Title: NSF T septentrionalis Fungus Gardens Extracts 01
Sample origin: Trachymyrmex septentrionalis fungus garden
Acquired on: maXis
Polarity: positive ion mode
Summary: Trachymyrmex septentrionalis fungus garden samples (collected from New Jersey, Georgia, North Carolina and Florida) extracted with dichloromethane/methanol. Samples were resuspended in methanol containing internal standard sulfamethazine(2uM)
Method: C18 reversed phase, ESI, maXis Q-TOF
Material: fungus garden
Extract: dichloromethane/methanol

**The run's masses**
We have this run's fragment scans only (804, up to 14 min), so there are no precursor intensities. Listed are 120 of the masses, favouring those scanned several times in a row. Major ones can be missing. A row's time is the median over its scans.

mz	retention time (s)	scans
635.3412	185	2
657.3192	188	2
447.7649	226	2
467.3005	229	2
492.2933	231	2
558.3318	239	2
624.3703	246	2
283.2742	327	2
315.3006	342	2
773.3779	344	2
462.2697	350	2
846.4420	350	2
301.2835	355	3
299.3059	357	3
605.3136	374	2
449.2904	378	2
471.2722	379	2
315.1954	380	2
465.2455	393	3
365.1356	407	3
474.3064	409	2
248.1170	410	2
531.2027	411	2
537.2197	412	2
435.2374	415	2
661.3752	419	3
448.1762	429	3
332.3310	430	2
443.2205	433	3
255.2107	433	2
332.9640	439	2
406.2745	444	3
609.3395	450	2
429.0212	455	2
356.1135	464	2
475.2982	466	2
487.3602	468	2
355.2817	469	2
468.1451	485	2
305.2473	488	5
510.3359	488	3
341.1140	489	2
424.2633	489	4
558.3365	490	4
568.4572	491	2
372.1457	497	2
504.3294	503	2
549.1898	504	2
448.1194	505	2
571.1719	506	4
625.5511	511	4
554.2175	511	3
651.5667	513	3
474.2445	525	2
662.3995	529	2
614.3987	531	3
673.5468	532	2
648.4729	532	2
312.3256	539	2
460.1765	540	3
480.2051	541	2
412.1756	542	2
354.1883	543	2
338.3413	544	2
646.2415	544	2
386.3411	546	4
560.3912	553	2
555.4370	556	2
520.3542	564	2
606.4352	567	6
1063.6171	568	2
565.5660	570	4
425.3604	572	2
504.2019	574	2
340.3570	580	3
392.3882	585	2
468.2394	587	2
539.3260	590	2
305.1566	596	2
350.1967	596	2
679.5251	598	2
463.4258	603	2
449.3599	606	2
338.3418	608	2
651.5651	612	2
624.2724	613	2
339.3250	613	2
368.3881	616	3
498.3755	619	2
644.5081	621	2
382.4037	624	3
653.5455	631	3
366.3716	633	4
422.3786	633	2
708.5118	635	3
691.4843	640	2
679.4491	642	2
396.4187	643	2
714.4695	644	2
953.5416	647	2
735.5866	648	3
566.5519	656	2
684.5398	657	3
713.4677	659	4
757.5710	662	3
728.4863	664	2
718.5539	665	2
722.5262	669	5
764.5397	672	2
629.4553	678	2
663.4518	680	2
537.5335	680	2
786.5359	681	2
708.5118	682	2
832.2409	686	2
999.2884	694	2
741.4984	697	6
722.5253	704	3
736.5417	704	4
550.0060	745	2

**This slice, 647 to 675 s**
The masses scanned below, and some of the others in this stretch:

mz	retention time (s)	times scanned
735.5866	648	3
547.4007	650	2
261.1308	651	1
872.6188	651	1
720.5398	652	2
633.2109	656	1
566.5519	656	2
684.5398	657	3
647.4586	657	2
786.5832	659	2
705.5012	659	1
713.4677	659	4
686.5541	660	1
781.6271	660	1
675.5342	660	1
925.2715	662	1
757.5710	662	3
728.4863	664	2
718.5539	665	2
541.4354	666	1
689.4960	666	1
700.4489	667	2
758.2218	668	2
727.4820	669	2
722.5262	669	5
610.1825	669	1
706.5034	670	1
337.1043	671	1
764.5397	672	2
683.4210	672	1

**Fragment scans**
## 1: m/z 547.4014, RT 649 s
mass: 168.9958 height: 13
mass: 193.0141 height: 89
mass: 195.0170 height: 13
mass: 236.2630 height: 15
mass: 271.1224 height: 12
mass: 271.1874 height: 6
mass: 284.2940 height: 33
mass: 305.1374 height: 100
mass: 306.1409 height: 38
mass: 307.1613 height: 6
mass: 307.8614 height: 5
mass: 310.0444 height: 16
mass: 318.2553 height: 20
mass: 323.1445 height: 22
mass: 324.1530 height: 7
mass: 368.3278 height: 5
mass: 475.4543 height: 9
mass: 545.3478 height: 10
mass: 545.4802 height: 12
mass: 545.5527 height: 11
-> The ion is C33H55O6+. This scan alone may not settle the call.

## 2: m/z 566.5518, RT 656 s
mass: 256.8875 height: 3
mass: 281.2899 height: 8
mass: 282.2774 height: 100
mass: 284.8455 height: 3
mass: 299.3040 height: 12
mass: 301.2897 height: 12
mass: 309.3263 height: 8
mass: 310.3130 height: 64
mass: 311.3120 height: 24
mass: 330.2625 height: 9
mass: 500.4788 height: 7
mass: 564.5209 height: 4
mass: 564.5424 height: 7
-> The ion is C36H72NO3+. This scan alone may not settle the call.

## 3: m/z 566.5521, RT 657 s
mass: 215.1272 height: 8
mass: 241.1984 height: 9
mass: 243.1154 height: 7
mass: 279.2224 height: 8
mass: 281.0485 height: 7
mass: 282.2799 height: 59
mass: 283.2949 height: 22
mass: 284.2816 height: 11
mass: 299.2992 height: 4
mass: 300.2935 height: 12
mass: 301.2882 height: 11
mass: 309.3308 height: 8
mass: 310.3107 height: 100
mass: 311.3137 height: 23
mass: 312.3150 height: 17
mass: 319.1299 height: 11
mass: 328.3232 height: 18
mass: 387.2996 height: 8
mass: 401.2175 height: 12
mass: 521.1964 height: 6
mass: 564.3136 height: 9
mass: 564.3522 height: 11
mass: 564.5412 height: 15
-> A weak lead: Cer 36:1;O2, C36H71NO3, [M+H]+. This scan alone may not settle the call.
Peak formulas, by exact mass:
- m/z 310.3107 C20H40NO+
- m/z 301.2882 C22H37+
- m/z 282.2799 C18H36NO+

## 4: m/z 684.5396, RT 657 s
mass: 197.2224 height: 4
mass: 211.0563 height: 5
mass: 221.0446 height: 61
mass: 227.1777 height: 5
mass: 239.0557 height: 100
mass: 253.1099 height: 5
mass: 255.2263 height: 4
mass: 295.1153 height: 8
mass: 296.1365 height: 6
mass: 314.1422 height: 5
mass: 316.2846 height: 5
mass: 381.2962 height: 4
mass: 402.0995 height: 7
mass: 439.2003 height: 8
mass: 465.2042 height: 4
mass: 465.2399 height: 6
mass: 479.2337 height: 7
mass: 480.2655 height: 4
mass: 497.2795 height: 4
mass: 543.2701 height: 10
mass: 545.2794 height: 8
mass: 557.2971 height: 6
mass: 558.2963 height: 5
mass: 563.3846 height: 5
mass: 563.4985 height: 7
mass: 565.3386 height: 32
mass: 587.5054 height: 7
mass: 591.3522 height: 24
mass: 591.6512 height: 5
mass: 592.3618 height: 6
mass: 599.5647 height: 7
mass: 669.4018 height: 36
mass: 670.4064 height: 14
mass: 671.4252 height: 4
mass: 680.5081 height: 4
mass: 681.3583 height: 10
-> Best ion formula, uncertain: C39H74NO8+.
Peak formulas, by exact mass:
- m/z 587.5054 C38H67O4+
- m/z 316.2846 C18H38NO3+
- m/z 239.0557 C11H11O6+
- m/z 221.0446 C11H9O5+

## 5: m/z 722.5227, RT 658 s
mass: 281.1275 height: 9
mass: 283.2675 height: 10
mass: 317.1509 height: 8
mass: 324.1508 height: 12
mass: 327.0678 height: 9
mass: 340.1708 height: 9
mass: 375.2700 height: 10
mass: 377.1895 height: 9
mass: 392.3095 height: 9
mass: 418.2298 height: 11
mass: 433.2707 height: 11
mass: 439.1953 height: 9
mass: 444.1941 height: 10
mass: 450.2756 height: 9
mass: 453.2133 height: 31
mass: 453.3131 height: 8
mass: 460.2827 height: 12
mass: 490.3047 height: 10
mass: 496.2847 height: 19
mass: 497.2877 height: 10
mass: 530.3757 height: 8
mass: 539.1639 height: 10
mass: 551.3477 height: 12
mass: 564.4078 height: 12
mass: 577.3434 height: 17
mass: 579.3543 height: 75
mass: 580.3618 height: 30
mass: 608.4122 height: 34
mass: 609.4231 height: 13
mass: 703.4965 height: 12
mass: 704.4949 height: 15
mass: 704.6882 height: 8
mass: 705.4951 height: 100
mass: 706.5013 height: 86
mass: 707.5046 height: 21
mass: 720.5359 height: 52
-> Formula candidates: C41H72NO9+, score 0.19. Losses from the precursor: NH3 to 705.4951.

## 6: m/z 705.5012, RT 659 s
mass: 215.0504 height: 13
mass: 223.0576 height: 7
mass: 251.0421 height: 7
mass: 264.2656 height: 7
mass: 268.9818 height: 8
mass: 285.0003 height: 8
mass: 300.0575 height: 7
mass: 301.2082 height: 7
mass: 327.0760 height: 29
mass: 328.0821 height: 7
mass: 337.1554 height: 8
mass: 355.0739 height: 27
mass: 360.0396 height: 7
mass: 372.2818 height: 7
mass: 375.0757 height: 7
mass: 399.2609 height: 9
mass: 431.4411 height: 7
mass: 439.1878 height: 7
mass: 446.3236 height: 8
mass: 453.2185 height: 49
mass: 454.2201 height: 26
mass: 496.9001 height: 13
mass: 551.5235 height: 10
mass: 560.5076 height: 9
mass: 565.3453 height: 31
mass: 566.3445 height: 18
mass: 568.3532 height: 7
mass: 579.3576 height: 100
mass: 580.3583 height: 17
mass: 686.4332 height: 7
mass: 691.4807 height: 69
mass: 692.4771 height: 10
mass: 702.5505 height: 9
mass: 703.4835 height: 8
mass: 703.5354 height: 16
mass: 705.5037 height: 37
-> Best ion formula, uncertain: C45H70O4P+. This scan alone may not settle the call.

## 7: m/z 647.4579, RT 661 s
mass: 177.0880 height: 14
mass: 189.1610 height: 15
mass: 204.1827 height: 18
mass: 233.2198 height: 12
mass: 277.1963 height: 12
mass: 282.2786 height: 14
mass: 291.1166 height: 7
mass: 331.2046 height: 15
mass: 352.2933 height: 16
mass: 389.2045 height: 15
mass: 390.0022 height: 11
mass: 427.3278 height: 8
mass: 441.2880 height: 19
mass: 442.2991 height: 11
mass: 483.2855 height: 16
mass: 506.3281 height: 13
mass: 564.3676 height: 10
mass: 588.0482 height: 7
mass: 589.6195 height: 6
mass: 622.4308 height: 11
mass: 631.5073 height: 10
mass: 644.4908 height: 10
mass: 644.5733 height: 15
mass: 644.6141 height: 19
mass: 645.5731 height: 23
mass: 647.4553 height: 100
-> Best ion formula, uncertain: C42H64O3P+. This scan alone may not settle the call.

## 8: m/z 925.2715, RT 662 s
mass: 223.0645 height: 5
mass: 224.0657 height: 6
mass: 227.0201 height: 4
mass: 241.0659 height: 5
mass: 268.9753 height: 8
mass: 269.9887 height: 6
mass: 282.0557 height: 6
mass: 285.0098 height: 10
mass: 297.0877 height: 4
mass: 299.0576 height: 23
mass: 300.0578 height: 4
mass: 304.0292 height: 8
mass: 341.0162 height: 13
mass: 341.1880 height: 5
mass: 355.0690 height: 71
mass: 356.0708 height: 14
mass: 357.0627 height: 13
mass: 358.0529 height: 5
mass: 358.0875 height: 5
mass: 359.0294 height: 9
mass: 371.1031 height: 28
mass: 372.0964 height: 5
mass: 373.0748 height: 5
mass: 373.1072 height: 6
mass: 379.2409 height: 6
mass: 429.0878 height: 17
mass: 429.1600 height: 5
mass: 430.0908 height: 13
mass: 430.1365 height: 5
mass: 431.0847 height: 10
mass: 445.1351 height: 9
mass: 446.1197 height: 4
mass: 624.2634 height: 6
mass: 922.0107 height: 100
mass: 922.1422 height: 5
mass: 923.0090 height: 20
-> Reads as siloxane background ion.

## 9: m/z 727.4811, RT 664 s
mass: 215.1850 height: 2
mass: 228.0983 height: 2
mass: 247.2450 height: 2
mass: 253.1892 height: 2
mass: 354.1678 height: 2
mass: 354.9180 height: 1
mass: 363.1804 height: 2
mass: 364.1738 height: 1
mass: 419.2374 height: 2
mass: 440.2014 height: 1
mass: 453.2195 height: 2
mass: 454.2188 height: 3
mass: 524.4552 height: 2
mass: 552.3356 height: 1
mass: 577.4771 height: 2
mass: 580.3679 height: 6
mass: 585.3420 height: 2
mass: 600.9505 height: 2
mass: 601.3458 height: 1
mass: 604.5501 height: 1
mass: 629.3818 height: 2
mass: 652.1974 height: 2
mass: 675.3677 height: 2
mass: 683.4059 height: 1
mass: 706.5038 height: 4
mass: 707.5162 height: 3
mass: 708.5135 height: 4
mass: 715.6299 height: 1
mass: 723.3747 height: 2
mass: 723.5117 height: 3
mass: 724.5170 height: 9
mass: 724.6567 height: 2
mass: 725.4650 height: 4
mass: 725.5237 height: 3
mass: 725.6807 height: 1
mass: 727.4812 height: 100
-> Best ion formula, uncertain: C45H69NaO4P+. Another ion of the same compound would help confirm this.

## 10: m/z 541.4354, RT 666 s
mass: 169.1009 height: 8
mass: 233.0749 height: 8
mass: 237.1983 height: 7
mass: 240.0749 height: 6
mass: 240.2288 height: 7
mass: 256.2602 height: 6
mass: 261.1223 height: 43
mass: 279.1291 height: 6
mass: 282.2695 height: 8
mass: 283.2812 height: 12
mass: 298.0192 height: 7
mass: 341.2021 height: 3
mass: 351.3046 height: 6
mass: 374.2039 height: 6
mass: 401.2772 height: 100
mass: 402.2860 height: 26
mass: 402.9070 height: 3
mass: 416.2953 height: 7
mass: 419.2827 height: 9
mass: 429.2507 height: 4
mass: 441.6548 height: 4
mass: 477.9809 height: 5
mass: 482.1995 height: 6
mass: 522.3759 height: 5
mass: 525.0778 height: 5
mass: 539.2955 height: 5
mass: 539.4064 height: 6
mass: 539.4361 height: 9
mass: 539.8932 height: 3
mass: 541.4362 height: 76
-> Best ion formula, uncertain: C30H63NaO4P+.
Peak formulas, by exact mass:
- m/z 541.4362 C30H63NaO4P+ precursor
- m/z 401.2772 C20H43NaO4P+
- m/z 261.1223 C10H23NaO4P+

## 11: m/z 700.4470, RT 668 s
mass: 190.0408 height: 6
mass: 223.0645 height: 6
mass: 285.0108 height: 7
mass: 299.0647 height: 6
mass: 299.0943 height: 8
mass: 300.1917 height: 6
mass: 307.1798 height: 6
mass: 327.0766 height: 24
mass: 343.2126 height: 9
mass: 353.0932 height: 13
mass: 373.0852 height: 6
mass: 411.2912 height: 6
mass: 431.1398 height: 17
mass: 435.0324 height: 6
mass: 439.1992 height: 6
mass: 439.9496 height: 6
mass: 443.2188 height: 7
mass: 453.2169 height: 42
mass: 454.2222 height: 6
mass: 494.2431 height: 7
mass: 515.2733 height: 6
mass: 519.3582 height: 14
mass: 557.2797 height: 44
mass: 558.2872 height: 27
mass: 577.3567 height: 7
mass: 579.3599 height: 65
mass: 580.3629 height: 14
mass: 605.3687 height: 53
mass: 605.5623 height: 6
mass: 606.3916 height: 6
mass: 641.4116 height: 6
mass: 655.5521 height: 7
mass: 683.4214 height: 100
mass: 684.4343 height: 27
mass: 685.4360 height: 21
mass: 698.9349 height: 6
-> Losses from the precursor: NH3 to 683.4214.

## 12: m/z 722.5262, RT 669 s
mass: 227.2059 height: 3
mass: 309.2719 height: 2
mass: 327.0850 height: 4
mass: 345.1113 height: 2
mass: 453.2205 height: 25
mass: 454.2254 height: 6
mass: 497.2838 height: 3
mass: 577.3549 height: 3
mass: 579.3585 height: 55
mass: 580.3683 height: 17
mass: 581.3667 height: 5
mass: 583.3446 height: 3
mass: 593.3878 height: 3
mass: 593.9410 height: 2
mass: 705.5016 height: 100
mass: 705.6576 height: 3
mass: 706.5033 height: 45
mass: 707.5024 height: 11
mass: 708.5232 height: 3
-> Best ion formula, uncertain: C45H73NO4P+. Another ion of the same compound would help confirm this.
Peak formulas, by exact mass:
- m/z 707.5024 C44H70NO4P+•
- m/z 705.5016 C45H70O4P+ (NH3 lost)
- m/z 580.3683 C36H53O4P+•
- m/z 579.3585 C36H52O4P+
- m/z 453.2205 C27H34O4P+

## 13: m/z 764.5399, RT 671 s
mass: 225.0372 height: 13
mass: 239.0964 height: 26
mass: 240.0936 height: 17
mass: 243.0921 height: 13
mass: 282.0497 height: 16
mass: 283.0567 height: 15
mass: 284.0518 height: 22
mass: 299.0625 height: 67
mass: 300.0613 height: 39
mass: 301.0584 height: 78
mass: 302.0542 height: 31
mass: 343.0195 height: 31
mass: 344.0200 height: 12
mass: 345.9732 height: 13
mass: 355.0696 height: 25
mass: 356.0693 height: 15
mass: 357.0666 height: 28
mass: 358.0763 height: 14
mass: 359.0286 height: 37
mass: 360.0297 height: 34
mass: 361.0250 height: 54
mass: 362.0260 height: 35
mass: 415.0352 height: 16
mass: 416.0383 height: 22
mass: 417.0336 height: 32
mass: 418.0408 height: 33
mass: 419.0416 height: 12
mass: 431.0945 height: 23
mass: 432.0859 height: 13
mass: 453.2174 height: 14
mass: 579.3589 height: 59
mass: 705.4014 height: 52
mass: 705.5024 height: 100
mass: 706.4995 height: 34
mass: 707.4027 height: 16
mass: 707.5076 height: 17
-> Best ion formula, uncertain: C40H79NO10P+. This scan alone may not settle the call.

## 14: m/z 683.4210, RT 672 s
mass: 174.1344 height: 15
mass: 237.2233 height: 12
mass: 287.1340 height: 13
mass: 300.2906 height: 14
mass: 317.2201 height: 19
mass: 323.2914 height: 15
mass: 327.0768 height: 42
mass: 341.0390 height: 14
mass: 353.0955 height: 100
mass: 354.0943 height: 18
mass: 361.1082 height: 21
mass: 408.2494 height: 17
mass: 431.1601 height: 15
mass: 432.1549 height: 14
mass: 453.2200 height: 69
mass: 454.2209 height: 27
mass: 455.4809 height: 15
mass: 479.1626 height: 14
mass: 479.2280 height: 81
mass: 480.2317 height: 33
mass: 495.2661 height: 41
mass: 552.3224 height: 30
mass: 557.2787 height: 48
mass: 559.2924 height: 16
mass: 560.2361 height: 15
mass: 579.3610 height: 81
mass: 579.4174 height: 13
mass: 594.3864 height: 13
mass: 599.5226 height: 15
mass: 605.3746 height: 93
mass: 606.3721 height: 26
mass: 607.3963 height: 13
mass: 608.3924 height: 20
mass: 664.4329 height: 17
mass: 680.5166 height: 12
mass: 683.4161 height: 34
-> Losses from the precursor: C6H6 to 605.3746.

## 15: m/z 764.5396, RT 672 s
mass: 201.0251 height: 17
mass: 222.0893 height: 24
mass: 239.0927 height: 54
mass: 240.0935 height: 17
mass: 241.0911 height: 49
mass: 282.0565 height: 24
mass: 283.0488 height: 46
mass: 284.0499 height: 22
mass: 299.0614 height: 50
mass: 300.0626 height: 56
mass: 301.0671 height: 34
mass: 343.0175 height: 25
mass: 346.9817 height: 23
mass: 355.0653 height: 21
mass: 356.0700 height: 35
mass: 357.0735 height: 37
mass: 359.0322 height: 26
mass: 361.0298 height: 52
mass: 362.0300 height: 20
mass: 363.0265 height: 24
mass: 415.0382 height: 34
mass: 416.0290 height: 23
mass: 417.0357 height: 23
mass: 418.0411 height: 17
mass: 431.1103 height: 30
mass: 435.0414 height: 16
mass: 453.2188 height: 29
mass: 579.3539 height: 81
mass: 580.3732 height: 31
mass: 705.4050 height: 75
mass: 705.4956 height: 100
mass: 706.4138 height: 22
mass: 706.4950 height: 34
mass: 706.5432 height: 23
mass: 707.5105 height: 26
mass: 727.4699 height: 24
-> Best ion formula, uncertain: C40H79NO10P+. This scan alone may not settle the call.

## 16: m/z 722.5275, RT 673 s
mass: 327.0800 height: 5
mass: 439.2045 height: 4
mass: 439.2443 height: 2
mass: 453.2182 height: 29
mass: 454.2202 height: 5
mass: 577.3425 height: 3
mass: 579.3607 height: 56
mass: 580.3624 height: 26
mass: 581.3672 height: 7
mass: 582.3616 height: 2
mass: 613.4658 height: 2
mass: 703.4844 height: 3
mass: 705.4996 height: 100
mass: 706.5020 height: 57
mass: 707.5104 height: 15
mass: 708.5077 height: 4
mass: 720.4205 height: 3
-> Best ion formula, uncertain: C45H73NO4P+. Another ion of the same compound would help confirm this.
Peak formulas, by exact mass:
- m/z 705.4996 C45H70O4P+ (NH3 lost)
- m/z 579.3607 C36H52O4P+
- m/z 453.2182 C27H34O4P+

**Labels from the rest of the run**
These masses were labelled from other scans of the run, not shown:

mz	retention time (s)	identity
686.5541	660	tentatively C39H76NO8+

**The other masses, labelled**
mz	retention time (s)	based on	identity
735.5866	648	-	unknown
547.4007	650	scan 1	probably C33H55O6+
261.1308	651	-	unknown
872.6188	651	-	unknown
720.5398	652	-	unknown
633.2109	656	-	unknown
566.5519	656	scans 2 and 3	tentatively Cer 36:1;O2, C36H71NO3 [M+H]+
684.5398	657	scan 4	tentatively C39H74NO8+
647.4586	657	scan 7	tentatively C42H64O3P+
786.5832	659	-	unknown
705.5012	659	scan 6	tentatively C45H70O4P+
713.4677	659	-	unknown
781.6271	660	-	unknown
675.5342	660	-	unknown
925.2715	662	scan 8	probably a siloxane background ion
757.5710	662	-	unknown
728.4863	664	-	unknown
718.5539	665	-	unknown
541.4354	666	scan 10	tentatively C30H63NaO4P+
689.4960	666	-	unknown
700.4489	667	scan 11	unknown
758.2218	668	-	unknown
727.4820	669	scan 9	tentatively C45H69NaO4P+
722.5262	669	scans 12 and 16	tentatively C45H73NO4P+
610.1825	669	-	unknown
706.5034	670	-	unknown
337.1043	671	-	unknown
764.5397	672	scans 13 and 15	tentatively C40H79NO10P+
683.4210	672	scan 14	unknown